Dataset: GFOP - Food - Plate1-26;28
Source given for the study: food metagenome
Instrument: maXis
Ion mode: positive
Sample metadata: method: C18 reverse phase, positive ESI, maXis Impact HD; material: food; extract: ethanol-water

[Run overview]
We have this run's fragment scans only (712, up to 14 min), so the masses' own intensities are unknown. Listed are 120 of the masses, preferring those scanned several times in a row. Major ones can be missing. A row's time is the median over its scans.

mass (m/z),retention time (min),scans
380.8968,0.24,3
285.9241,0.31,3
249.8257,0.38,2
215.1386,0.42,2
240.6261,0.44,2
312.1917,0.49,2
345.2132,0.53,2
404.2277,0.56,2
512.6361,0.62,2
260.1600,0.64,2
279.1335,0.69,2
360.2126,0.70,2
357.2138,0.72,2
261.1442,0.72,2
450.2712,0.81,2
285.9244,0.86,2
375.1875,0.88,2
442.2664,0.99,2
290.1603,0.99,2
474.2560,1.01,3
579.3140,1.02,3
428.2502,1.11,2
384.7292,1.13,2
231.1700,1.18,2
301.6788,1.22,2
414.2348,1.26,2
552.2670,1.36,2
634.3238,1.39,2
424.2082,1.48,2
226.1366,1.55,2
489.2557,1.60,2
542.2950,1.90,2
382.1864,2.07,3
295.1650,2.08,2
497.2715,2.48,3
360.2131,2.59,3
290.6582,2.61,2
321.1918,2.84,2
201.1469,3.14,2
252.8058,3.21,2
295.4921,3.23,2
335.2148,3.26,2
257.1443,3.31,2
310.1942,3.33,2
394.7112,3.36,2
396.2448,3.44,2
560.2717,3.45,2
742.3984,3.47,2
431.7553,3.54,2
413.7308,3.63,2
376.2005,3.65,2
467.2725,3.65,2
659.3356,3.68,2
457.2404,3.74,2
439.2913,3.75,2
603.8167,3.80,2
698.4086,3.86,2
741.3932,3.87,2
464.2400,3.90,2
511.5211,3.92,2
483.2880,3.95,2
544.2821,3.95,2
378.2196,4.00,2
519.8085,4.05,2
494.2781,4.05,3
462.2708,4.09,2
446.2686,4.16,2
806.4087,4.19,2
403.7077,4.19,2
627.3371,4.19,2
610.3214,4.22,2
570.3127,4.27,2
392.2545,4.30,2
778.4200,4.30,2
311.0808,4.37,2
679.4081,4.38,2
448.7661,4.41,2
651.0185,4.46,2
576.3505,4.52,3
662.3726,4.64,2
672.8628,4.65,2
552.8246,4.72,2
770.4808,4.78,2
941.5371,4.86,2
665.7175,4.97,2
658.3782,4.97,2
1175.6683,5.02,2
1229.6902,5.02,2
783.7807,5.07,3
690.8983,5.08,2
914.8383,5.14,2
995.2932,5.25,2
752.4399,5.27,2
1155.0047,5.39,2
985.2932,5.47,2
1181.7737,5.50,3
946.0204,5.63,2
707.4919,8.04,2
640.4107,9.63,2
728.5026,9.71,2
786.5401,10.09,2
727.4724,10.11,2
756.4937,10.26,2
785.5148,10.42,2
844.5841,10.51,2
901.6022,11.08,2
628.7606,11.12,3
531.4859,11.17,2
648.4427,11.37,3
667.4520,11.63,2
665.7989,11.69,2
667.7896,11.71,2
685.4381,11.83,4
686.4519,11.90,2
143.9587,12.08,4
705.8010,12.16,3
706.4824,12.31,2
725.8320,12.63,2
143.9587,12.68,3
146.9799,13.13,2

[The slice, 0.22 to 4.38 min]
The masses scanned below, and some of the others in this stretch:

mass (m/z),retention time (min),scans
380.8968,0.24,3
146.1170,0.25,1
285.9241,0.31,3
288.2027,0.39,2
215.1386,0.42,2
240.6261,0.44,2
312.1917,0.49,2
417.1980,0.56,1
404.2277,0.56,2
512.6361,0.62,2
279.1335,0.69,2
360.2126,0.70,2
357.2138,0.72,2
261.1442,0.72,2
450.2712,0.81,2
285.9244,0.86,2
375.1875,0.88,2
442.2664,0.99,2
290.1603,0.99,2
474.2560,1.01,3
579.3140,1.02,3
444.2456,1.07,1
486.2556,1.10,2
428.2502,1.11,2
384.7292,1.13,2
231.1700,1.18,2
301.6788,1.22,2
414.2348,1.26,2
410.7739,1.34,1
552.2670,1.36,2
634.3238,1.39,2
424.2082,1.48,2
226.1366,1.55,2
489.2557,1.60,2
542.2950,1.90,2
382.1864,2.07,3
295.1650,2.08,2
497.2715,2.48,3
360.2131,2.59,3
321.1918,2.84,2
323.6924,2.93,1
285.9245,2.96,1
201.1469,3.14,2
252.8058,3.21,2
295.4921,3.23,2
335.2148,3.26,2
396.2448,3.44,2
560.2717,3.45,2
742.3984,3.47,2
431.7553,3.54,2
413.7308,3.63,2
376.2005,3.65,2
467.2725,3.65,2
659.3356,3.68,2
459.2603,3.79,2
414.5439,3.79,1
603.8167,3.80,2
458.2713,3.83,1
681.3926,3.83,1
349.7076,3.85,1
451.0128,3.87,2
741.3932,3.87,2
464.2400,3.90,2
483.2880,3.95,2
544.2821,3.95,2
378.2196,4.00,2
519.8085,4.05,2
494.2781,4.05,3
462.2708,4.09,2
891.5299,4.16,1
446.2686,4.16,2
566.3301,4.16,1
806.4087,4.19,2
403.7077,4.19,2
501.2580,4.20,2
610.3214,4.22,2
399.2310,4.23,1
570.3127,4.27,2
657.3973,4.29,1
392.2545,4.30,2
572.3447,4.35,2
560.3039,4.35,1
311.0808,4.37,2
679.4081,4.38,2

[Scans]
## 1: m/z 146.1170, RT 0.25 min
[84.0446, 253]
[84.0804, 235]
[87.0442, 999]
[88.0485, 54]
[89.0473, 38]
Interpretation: Ion formula C7H16NO2+; adduct and structure open. (p = 1.00).
Peak formulas, by exact mass: 87.0442 = C4H7O2+ (loss of C3H9N); 84.0804 = C5H10N+ (loss of C2H6O2); 84.0446 = C4H6NO+

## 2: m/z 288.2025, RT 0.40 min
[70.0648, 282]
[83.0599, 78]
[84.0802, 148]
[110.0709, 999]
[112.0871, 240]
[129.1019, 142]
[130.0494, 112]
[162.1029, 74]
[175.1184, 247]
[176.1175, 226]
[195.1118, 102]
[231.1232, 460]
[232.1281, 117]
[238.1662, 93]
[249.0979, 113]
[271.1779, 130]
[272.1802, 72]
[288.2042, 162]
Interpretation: Ion formula C12H26N5O3+; adduct and structure open. Possibly formed in the source. (p = 0.93).
Peak formulas, by exact mass: 288.2042 = C12H26N5O3+ precursor; 238.1662 = C11H20N5O+; 195.1118 = C10H15N2O2+; 176.1175 = C10H14N3+; 175.1184 = C6H15N4O2+; 162.1029 = C9H12N3+; 130.0494 = C5H8NO3+; 129.1019 = C6H13N2O+; 112.0871 = C5H10N3+; 110.0709 = C5H8N3+; 84.0802 = C5H10N+; 83.0599 = C4H7N2+; 70.0648 = C4H8N+

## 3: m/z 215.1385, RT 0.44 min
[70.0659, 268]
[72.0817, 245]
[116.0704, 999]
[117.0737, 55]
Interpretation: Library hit: Valylproline; C10H18N2O3; [M+H]+; CC(C)C(N)C(=O)N1CCCC1C(=O)O. No standard was run, so an isomer is possible.
Peak formulas, by exact mass: 116.0704 = C5H10NO2+ from *N1CCCC1C(=O)O; 70.0659 = C4H8N+ pyrrolinium (proline/pyrrolidine immonium)

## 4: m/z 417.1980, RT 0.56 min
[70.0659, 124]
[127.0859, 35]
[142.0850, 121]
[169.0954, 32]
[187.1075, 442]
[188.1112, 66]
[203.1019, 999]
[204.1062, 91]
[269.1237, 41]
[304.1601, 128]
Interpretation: Ion C17H29N4O8+, likely [M+H]+ of C17H28N4O8; structure open. (p = 0.96).
Peak formulas, by exact mass: 203.1019 = C8H15N2O4+; 187.1075 = C8H15N2O3+; 70.0659 = C4H8N+
Candidates for C17H28N4O8 [M+H]+, with the chance of each: 0.16 CC(C)C(NC(=O)C(N)CC(=O)O)C(=O)N1CCCC1C(=O)NC(CO)C(=O)O (in silico); 0.84 none of these

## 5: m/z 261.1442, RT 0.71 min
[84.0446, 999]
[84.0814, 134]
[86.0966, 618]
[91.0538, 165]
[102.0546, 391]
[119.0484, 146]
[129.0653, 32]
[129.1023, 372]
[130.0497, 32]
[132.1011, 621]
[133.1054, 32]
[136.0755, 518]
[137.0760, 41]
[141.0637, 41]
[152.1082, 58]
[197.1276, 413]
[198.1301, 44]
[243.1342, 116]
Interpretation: Ion C11H21N2O5+, likely [M+H]+ of C11H20N2O5; structure open. (p = 0.99). Class: Carboxylic acids and derivatives.
Peak formulas, by exact mass: 243.1342 = C11H19N2O4+ (loss of H2O); 197.1276 = C10H17N2O2+ (loss of CH2O2 + H2O); 136.0755 = C8H10NO+; 132.1011 = C6H14NO2+; 129.1023 = C6H13N2O+; 119.0484 = C8H7O+; 102.0546 = C4H8NO2+; 91.0538 = C7H7+; 86.0966 = C5H12N+; 84.0814 = C5H10N+; 84.0446 = C4H6NO+

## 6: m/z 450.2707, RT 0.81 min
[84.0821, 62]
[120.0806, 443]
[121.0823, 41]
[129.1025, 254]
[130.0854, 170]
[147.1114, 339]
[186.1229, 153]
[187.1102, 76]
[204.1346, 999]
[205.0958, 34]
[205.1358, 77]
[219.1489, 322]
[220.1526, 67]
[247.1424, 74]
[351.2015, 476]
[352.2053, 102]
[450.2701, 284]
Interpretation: Ion C22H36N5O5+, likely [M+H]+ of C22H35N5O5; structure open. (p = 1.00).
Peak formulas, by exact mass: 450.2701 = C22H36N5O5+ precursor; 351.2015 = C17H27N4O4+ (loss of C5H9NO); 219.1489 = C13H19N2O+; 204.1346 = C8H18N3O3+; 186.1229 = C8H16N3O2+; 130.0854 = C6H12NO2+; 129.1025 = C6H13N2O+; 120.0806 = C8H10N+
Candidates for C22H35N5O5 [M+H]+, with the chance of each: 0.22 CC(C)C(N)C(=O)NC(Cc1ccccc1)C(=O)NCC(=O)NC(CCCCN)C(=O)O (in silico); 0.78 none of these

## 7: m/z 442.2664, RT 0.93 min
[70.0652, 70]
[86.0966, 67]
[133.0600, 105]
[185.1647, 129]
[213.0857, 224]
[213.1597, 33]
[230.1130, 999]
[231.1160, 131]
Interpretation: Ion C20H36N5O6+, likely [M+H]+ of C20H35N5O6; structure open. (p = 1.00).
Peak formulas, by exact mass: 230.1130 = C9H16N3O4+; 185.1647 = C10H21N2O+; 133.0600 = C4H9N2O3+; 86.0966 = C5H12N+; 70.0652 = C4H8N+
Candidates for C20H35N5O6 [M+H]+, with the chance of each: 0.10 CCC(C)C(N)C(=O)NC(C(=O)N1CCCC1C(=O)NC(CC(N)=O)C(=O)O)C(C)C (in silico); 0.07 CC(C)CC(N)C(=O)NC(C(=O)N1CCCC1C(=O)NC(CC(N)=O)C(=O)O)C(C)C (in silico); 0.83 none of these

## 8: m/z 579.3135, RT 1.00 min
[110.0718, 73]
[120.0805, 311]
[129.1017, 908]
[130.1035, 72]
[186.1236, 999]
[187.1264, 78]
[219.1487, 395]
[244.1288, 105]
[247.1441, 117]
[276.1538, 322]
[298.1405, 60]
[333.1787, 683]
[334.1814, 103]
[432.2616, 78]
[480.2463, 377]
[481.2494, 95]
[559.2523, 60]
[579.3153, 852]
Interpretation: Ion C27H43N6O8+, likely [M+H]+ of C27H42N6O8; structure open. (p = 0.95). Class: Polypeptides.
Peak formulas, by exact mass: 579.3153 = C27H43N6O8+ precursor; 480.2463 = C22H34N5O7+ (loss of C5H9NO); 247.1441 = C14H19N2O2+; 244.1288 = C10H18N3O4+; 219.1487 = C13H19N2O+; 186.1236 = C8H16N3O2+; 129.1017 = C6H13N2O+; 120.0805 = C8H10N+; 110.0718 = C5H8N3+
Candidates for C27H42N6O8 [M+H]+, with the chance of each: 0.12 CC(C)C(N)C(=O)NC(Cc1ccccc1)C(=O)NCC(=O)NC(CCCCN)C(=O)NC(CCC(=O)O)C(=O)O (in silico); 0.88 none of these

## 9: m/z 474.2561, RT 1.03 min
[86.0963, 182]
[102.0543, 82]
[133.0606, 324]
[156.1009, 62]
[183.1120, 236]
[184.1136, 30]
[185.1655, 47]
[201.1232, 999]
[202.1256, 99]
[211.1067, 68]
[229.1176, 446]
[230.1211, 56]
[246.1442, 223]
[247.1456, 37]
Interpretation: Ion formula C20H36N5O8+; adduct and structure open. (p = 1.00).
Peak formulas, by exact mass: 246.1442 = C10H20N3O4+; 229.1176 = C10H17N2O4+; 211.1067 = C10H15N2O3+; 201.1232 = C9H17N2O3+; 185.1655 = C10H21N2O+; 183.1120 = C9H15N2O2+; 156.1009 = C8H14NO2+; 133.0606 = C4H9N2O3+; 102.0543 = C4H8NO2+; 86.0963 = C5H12N+

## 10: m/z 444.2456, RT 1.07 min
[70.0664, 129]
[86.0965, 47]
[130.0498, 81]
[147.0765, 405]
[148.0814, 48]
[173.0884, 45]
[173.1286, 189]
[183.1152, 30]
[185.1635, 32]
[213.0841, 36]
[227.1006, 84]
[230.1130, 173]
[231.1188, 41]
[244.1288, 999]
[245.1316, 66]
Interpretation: Ion C19H34N5O7+, likely [M+H]+ of C19H33N5O7; structure open. (p = 0.98).
Peak formulas, by exact mass: 244.1288 = C10H18N3O4+; 230.1130 = C9H16N3O4+; 173.1286 = C8H17N2O2+; 147.0765 = C5H11N2O3+; 130.0498 = C5H8NO3+; 86.0965 = C5H12N+
Candidates for C19H33N5O7 [M+H]+, with the chance of each: 0.13 CCC(C)C(NC(=O)C(N)CO)C(=O)N1CCCC1C(=O)NC(CCC(N)=O)C(=O)O (in silico); 0.06 CC(C)CC(NC(=O)C(N)CO)C(=O)N1CCCC1C(=O)NC(CCC(N)=O)C(=O)O (in silico); 0.81 none of these

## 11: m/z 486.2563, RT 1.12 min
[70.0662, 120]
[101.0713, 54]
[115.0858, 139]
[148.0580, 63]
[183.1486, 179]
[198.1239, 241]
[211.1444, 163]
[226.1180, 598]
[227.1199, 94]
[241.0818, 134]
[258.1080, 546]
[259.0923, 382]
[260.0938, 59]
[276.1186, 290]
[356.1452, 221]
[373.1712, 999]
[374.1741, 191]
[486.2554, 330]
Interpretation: Ion C21H36N5O8+, likely [M+H]+ of C21H35N5O8; structure open. (p = 1.00).
Peak formulas, by exact mass: 486.2554 = C21H36N5O8+ precursor; 373.1712 = C15H25N4O7+; 356.1452 = C15H22N3O7+; 276.1186 = C10H18N3O6+; 259.0923 = C10H15N2O6+; 258.1080 = C10H16N3O5+; 241.0818 = C10H13N2O5+; 226.1180 = C10H16N3O3+; 211.1444 = C11H19N2O2+; 198.1239 = C9H16N3O2+; 183.1486 = C10H19N2O+; 115.0858 = C5H11N2O+; 101.0713 = C4H9N2O+
Candidates for C21H35N5O8 [M+H]+, with the chance of each: 0.11 CCC(C)C(N)C(=O)N1CCCC1C(=O)NC(CCC(N)=O)C(=O)NC(CCC(=O)O)C(=O)O (in silico); 0.06 CC(C)CC(N)C(=O)N1CCCC1C(=O)NC(CCC(N)=O)C(=O)NC(CCC(=O)O)C(=O)O (in silico); 0.83 none of these

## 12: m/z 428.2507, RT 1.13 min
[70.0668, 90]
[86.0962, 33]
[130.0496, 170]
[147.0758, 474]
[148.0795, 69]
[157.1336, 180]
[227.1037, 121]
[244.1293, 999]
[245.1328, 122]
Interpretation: Ion C19H34N5O6+, likely [M+H]+ of C19H33N5O6; structure open. (p = 0.98).
Peak formulas, by exact mass: 244.1293 = C10H18N3O4+; 227.1037 = C13H13N3O+•; 157.1336 = C8H17N2O+; 147.0758 = C5H11N2O3+; 130.0496 = C5H8NO3+
Candidates for C19H33N5O6 [M+H]+, with the chance of each: 0.14 CCC(C)C(NC(=O)C(C)N)C(=O)N1CCCC1C(=O)NC(CCC(N)=O)C(=O)O (in silico); 0.09 CC(C)CC(NC(=O)C(C)N)C(=O)N1CCCC1C(=O)NC(CCC(N)=O)C(=O)O (in silico); 0.77 none of these

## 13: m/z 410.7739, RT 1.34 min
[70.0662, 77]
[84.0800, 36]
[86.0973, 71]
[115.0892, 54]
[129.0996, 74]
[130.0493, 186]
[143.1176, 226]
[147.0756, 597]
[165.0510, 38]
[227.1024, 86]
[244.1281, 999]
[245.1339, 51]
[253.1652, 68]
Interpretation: Fragments with one fitting formula: 147.0756 C5H11N2O3+, 130.0493 C5H8NO3+.

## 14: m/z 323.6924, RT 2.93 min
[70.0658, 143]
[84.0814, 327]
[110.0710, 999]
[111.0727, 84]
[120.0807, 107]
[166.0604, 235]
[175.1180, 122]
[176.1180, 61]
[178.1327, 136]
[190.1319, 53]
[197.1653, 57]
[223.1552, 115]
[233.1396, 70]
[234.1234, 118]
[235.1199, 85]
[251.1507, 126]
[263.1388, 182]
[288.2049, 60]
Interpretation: Fragments with one fitting formula: 120.0807 C8H10N+, 110.0710 C5H8N3+, 84.0814 C5H10N+, 70.0658 C4H8N+.

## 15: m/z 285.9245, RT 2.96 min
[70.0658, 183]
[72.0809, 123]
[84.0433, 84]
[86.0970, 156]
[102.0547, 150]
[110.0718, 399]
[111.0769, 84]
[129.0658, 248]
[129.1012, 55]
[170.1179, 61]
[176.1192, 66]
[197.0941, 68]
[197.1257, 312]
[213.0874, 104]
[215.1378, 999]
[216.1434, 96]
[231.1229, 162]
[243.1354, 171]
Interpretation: Fragments with one fitting formula: 72.0809 C4H10N+, 70.0658 C4H8N+.

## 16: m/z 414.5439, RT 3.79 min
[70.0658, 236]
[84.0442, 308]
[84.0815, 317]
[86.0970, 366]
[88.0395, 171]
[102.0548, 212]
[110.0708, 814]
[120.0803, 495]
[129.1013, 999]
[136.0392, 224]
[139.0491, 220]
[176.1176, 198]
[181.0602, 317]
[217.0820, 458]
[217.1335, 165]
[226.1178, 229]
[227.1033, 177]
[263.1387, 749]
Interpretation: Fragments with one fitting formula: 139.0491 C6H7N2O2+, 120.0803 C8H10N+, 110.0708 C5H8N3+, 102.0548 C4H8NO2+, 88.0395 C3H6NO2+, 86.0970 C5H12N+, 84.0815 C5H10N+, 84.0442 C4H6NO+, 70.0658 C4H8N+.

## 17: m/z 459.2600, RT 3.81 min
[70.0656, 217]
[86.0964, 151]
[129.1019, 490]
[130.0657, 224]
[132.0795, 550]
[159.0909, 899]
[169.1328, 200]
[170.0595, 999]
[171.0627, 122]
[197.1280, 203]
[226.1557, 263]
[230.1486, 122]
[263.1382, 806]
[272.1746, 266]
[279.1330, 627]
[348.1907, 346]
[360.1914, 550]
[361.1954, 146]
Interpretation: Ion C24H35N4O5+, likely [M+H]+ of C24H34N4O5; structure open. (p = 0.88). Class: Polypeptides.
Peak formulas, by exact mass: 360.1914 = C19H26N3O4+ (loss of C5H9NO); 348.1907 = C18H26N3O4+; 279.1330 = C14H19N2O4+; 272.1746 = C16H22N3O+; 263.1382 = C14H19N2O3+; 230.1486 = C10H20N3O3+; 197.1280 = C10H17N2O2+; 170.0595 = C11H8NO+; 169.1328 = C9H17N2O+; 159.0909 = C10H11N2+; 130.0657 = C9H8N+; 129.1019 = C6H13N2O+; 86.0964 = C5H12N+; 70.0656 = C4H8N+
Candidates for C24H34N4O5 [M+H]+, with the chance of each: 0.14 CC(C)C(N)C(=O)N1CCCC1C(=O)N1CCCC1C(=O)NC(Cc1ccccc1)C(=O)O (in silico); 0.86 none of these

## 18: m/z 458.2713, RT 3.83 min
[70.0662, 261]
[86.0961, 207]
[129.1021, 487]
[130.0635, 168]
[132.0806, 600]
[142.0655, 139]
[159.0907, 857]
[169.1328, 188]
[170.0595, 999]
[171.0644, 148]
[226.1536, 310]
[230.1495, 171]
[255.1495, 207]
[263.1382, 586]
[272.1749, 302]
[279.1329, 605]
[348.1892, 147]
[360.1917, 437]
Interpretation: Fragments with one fitting formula: 159.0907 C10H11N2+, 142.0655 C10H8N+, 132.0806 C9H10N+, 86.0961 C5H12N+.

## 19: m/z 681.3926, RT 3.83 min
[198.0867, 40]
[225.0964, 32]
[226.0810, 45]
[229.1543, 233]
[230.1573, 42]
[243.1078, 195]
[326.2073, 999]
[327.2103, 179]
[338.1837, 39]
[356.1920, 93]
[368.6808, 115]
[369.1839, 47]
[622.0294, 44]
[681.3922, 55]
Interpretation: Tentatively CCC(C)C(NC(=O)C(CC(N)=O)NC(=O)C(N)CCC(N)=O)C(=O)N1CCCC1C(=O)N1CCCC1C(=O)NC(CC(C)C)C(=O)O or a related isomer (C31H52N8O9, [M+H]+). (p = 0.51).
Peak formulas, by exact mass: 681.3922 = C31H53N8O9+ precursor; 229.1543 = C11H21N2O3+; 226.0810 = C9H12N3O4+
Candidates for C31H52N8O9 [M+H]+, with the chance of each: 0.14 CCC(C)C(NC(=O)C(CC(N)=O)NC(=O)C(N)CCC(N)=O)C(=O)N1CCCC1C(=O)N1CCCC1C(=O)NC(CC(C)C)C(=O)O; 0.86 none of these

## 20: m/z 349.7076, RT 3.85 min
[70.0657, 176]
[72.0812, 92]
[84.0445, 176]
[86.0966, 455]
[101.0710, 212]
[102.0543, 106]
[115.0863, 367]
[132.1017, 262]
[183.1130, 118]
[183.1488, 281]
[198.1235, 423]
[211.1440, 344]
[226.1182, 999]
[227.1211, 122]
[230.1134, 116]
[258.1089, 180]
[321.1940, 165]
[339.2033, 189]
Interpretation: Fragments with one fitting formula: 115.0863 C5H11N2O+, 102.0543 C4H8NO2+, 101.0710 C4H9N2O+, 86.0966 C5H12N+, 84.0445 C4H6NO+, 72.0812 C4H10N+, 70.0657 C4H8N+.

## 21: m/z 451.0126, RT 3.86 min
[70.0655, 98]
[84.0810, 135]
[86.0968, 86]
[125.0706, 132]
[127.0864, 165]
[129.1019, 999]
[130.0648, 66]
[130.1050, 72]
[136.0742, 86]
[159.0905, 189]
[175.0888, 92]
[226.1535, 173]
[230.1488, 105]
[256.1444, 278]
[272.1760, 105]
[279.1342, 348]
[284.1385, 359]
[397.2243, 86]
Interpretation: Fragments with one fitting formula: 130.0648 C9H8N+, 86.0968 C5H12N+, 84.0810 C5H10N+, 70.0655 C4H8N+.

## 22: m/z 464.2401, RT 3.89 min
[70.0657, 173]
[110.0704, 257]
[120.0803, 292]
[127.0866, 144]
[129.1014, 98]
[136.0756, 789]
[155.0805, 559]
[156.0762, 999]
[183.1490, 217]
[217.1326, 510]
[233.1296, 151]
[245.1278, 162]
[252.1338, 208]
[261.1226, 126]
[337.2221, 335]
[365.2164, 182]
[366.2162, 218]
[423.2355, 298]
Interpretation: Fragments with one fitting formula: 156.0762 C6H10N3O2+, 136.0756 C8H10NO+, 127.0866 C6H11N2O+, 120.0803 C8H10N+, 110.0704 C5H8N3+, 70.0657 C4H8N+. Formula candidates: C24H30N7O3+ 0.09.

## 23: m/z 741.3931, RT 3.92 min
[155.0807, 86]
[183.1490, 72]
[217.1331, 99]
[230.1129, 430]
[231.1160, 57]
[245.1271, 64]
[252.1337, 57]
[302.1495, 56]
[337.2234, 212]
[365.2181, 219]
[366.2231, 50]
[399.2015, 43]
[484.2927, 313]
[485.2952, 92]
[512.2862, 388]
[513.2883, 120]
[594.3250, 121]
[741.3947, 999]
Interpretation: Tentatively CCC(C)C(NC(=O)C1CCCN1C(=O)CNC(=O)C1CCCN1C(=O)C(N)Cc1ccccc1)C(=O)N1CCCC1C(=O)NC(CC(N)=O)C(=O)O or a related isomer (C36H52N8O9, [M+H]+). (p = 0.54).
Peak formulas, by exact mass: 741.3947 = C36H53N8O9+ precursor; 302.1495 = C16H20N3O3+; 252.1337 = C12H18N3O3+; 245.1271 = C14H17N2O2+; 230.1129 = C9H16N3O4+; 217.1331 = C13H17N2O+; 183.1490 = C10H19N2O+; 155.0807 = C7H11N2O2+

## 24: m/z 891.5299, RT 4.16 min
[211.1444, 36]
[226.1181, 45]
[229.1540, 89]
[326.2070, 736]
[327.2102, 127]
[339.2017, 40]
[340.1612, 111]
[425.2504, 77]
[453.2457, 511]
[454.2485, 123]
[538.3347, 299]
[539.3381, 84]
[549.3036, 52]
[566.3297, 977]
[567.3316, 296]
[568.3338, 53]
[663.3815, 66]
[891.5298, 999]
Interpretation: Tentatively CCC(C)C(NC(=O)C(CC(N)=O)NC(=O)C(CCC(N)=O)NC(=O)C1CCCN1C(=O)C(N)CC(C)C)C(=O)N1CCCC1C(=O)N1CCCC1C(=O)NC(CC(C)C)C(=O)O or a related isomer (C42H70N10O11, [M+H]+). (p = 0.51).
Peak formulas, by exact mass: 891.5298 = C42H71N10O11+ precursor; 229.1540 = C11H21N2O3+; 226.1181 = C10H16N3O3+
Candidates for C42H70N10O11 [M+H]+, with the chance of each: 0.13 CCC(C)C(NC(=O)C(CC(N)=O)NC(=O)C(CCC(N)=O)NC(=O)C1CCCN1C(=O)C(N)CC(C)C)C(=O)N1CCCC1C(=O)N1CCCC1C(=O)NC(CC(C)C)C(=O)O; 0.87 none of these

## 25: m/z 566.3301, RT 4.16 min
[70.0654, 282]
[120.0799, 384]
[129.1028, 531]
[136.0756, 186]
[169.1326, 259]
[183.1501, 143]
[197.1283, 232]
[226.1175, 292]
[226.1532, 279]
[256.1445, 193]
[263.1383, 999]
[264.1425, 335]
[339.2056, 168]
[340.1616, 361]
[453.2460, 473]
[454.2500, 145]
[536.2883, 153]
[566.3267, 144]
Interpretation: Fragments with one fitting formula: 136.0756 C8H10NO+, 129.1028 C6H13N2O+, 120.0799 C8H10N+, 70.0654 C4H8N+.

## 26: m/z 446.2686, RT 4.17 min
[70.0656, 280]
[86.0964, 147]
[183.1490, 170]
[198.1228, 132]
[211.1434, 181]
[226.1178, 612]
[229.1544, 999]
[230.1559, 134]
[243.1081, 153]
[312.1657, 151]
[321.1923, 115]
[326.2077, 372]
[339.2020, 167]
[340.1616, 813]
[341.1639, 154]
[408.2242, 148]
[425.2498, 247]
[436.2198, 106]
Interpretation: Fragments with one fitting formula: 86.0964 C5H12N+, 70.0656 C4H8N+.

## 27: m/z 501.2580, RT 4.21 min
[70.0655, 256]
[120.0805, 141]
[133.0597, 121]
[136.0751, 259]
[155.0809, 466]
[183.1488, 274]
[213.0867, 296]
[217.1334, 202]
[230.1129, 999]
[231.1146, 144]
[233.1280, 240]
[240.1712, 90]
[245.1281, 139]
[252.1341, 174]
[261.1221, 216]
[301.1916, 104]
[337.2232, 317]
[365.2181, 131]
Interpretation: Fragments with one fitting formula: 120.0805 C8H10N+, 70.0655 C4H8N+.

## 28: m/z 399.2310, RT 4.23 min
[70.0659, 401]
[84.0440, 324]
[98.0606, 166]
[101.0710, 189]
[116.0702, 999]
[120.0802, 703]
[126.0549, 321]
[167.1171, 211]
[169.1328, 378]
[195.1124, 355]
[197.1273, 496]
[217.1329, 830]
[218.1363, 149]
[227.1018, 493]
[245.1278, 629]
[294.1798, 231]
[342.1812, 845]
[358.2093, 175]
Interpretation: Fragments with one fitting formula: 126.0549 C6H8NO2+, 120.0802 C8H10N+, 116.0702 C5H10NO2+, 101.0710 C4H9N2O+, 98.0606 C5H8NO+, 84.0440 C4H6NO+, 70.0659 C4H8N+.

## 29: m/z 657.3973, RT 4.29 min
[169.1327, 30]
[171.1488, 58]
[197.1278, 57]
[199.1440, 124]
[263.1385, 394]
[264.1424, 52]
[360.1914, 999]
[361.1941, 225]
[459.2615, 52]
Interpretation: [M+H]+ of C34H52N6O7; probably CC(C)C(N)C(=O)NC(C(=O)NC(C(=O)N1CCCC1C(=O)N1CCCC1C(=O)NC(Cc1ccccc1)C(=O)O)C(C)C)C(C)C or a near isomer. (p = 0.72).
Peak formulas, by exact mass: 360.1914 = C19H26N3O4+; 263.1385 = C14H19N2O3+; 199.1440 = C10H19N2O2+; 197.1278 = C10H17N2O2+; 171.1488 = C9H19N2O+

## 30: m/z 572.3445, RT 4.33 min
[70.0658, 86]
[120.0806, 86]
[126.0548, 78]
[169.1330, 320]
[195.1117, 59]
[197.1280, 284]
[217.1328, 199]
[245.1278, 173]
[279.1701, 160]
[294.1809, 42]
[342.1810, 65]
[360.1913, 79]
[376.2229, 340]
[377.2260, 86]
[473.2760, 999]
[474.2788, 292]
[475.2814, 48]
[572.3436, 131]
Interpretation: Tentatively CC(C)CC(NC(=O)C(Cc1ccccc1)NC(=O)C1CCCN1C(=O)C1CCCN1C(=O)C(N)C(C)C)C(=O)O or a related isomer (C30H45N5O6, [M+H]+). (p = 0.60).
Peak formulas, by exact mass: 572.3436 = C30H46N5O6+ precursor; 473.2760 = C25H37N4O5+ (loss of C5H9NO); 376.2229 = C20H30N3O4+; 360.1913 = C19H26N3O4+; 342.1810 = C19H24N3O3+; 294.1809 = C15H24N3O3+; 279.1701 = C15H23N2O3+; 245.1278 = C14H17N2O2+; 217.1328 = C13H17N2O+; 197.1280 = C10H17N2O2+; 195.1117 = C10H15N2O2+; 169.1330 = C9H17N2O+; 126.0548 = C6H8NO2+; 120.0806 = C8H10N+; 70.0658 = C4H8N+

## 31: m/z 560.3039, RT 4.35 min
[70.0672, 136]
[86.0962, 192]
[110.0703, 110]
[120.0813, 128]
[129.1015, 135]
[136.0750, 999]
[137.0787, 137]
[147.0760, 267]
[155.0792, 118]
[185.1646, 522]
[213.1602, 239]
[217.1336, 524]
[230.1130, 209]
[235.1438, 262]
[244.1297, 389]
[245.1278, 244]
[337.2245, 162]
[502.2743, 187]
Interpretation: Best ion formula, uncertain: C23H42N7O9+. The call may need more than this one scan. (p = 0.52).
Peak formulas, by exact mass: 245.1278 = C14H17N2O2+; 235.1438 = C13H19N2O2+; 230.1130 = C9H16N3O4+; 217.1336 = C13H17N2O+; 213.1602 = C11H21N2O2+; 185.1646 = C10H21N2O+; 155.0792 = C5H9N5O+•; 147.0760 = C5H11N2O3+; 136.0750 = C8H10NO+; 129.1015 = C6H13N2O+; 120.0813 = C8H10N+; 110.0703 = C5H8N3+; 86.0962 = C5H12N+

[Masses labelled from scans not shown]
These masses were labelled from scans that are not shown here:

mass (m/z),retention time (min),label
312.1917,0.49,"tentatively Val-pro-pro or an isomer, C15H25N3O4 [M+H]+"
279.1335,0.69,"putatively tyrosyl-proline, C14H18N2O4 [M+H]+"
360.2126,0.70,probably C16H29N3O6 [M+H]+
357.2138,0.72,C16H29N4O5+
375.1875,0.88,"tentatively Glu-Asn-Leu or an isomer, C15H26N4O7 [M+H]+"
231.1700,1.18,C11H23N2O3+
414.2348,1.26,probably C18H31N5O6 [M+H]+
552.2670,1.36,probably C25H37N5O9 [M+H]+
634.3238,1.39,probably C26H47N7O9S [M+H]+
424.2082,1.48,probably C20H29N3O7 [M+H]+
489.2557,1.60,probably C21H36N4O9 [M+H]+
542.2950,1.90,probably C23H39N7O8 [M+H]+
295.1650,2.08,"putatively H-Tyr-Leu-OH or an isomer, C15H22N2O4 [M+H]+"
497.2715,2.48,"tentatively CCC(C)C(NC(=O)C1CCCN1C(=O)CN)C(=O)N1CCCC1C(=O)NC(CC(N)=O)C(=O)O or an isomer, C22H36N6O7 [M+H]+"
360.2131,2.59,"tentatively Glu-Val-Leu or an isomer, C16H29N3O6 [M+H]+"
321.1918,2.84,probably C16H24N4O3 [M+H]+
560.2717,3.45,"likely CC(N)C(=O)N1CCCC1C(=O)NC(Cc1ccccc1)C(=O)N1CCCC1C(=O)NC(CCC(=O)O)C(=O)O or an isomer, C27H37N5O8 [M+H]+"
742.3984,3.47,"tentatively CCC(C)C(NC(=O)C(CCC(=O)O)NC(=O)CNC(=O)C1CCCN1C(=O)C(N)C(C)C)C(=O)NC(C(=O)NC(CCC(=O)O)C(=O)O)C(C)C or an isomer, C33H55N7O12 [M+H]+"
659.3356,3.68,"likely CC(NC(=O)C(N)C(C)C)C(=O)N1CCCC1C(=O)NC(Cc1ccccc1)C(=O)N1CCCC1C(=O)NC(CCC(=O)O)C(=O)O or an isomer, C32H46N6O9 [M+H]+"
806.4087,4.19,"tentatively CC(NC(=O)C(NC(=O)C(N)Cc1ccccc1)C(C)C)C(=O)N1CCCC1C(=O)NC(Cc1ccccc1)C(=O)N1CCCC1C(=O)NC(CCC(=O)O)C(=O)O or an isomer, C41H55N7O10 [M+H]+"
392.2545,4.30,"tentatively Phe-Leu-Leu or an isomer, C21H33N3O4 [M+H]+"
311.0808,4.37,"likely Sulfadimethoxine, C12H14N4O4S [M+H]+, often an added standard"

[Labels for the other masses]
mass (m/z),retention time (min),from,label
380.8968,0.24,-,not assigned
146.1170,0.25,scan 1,C7H16NO2+
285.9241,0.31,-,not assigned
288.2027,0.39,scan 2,probably C12H26N5O3+
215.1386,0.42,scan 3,"putatively Valylproline, C10H18N2O3 [M+H]+"
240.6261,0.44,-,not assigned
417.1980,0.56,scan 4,probably C17H28N4O8 [M+H]+
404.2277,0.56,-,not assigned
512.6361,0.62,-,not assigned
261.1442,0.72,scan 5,probably C11H20N2O5 [M+H]+
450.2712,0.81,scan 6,probably C22H35N5O5 [M+H]+
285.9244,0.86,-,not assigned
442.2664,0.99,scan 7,probably C20H35N5O6 [M+H]+
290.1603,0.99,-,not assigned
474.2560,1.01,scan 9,C20H36N5O8+
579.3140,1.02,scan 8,probably C27H42N6O8 [M+H]+
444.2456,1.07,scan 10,probably C19H33N5O7 [M+H]+
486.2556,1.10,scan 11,probably C21H35N5O8 [M+H]+
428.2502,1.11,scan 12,probably C19H33N5O6 [M+H]+
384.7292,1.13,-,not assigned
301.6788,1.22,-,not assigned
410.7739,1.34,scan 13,not assigned
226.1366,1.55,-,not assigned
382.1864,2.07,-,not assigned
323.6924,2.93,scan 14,not assigned
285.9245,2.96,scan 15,not assigned
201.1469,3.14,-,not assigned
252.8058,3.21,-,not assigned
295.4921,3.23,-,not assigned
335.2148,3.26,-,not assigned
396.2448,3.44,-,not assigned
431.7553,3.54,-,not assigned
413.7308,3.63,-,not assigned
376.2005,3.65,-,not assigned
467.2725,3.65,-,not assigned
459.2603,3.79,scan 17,probably C24H34N4O5 [M+H]+
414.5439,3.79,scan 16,not assigned
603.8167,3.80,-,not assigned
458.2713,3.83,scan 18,not assigned
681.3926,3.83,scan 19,"tentatively CCC(C)C(NC(=O)C(CC(N)=O)NC(=O)C(N)CCC(N)=O)C(=O)N1CCCC1C(=O)N1CCCC1C(=O)NC(CC(C)C)C(=O)O or an isomer, C31H52N8O9 [M+H]+"
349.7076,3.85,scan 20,not assigned
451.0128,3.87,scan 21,not assigned
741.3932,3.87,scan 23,"tentatively CCC(C)C(NC(=O)C1CCCN1C(=O)CNC(=O)C1CCCN1C(=O)C(N)Cc1ccccc1)C(=O)N1CCCC1C(=O)NC(CC(N)=O)C(=O)O or an isomer, C36H52N8O9 [M+H]+"
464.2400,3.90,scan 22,not assigned
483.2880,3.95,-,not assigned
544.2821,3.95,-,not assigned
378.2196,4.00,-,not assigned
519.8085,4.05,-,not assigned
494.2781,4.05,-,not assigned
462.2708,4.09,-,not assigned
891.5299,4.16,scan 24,"tentatively CCC(C)C(NC(=O)C(CC(N)=O)NC(=O)C(CCC(N)=O)NC(=O)C1CCCN1C(=O)C(N)CC(C)C)C(=O)N1CCCC1C(=O)N1CCCC1C(=O)NC(CC(C)C)C(=O)O or an isomer, C42H70N10O11 [M+H]+"
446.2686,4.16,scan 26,not assigned
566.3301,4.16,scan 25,not assigned
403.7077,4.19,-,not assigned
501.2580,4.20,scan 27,not assigned
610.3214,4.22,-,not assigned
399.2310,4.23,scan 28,not assigned
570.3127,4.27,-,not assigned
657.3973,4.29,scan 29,"likely CC(C)C(N)C(=O)NC(C(=O)NC(C(=O)N1CCCC1C(=O)N1CCCC1C(=O)NC(Cc1ccccc1)C(=O)O)C(C)C)C(C)C or an isomer, C34H52N6O7 [M+H]+"
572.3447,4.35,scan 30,"tentatively CC(C)CC(NC(=O)C(Cc1ccccc1)NC(=O)C1CCCN1C(=O)C1CCCN1C(=O)C(N)C(C)C)C(=O)O or an isomer, C30H45N5O6 [M+H]+"
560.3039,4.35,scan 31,tentatively C23H42N7O9+
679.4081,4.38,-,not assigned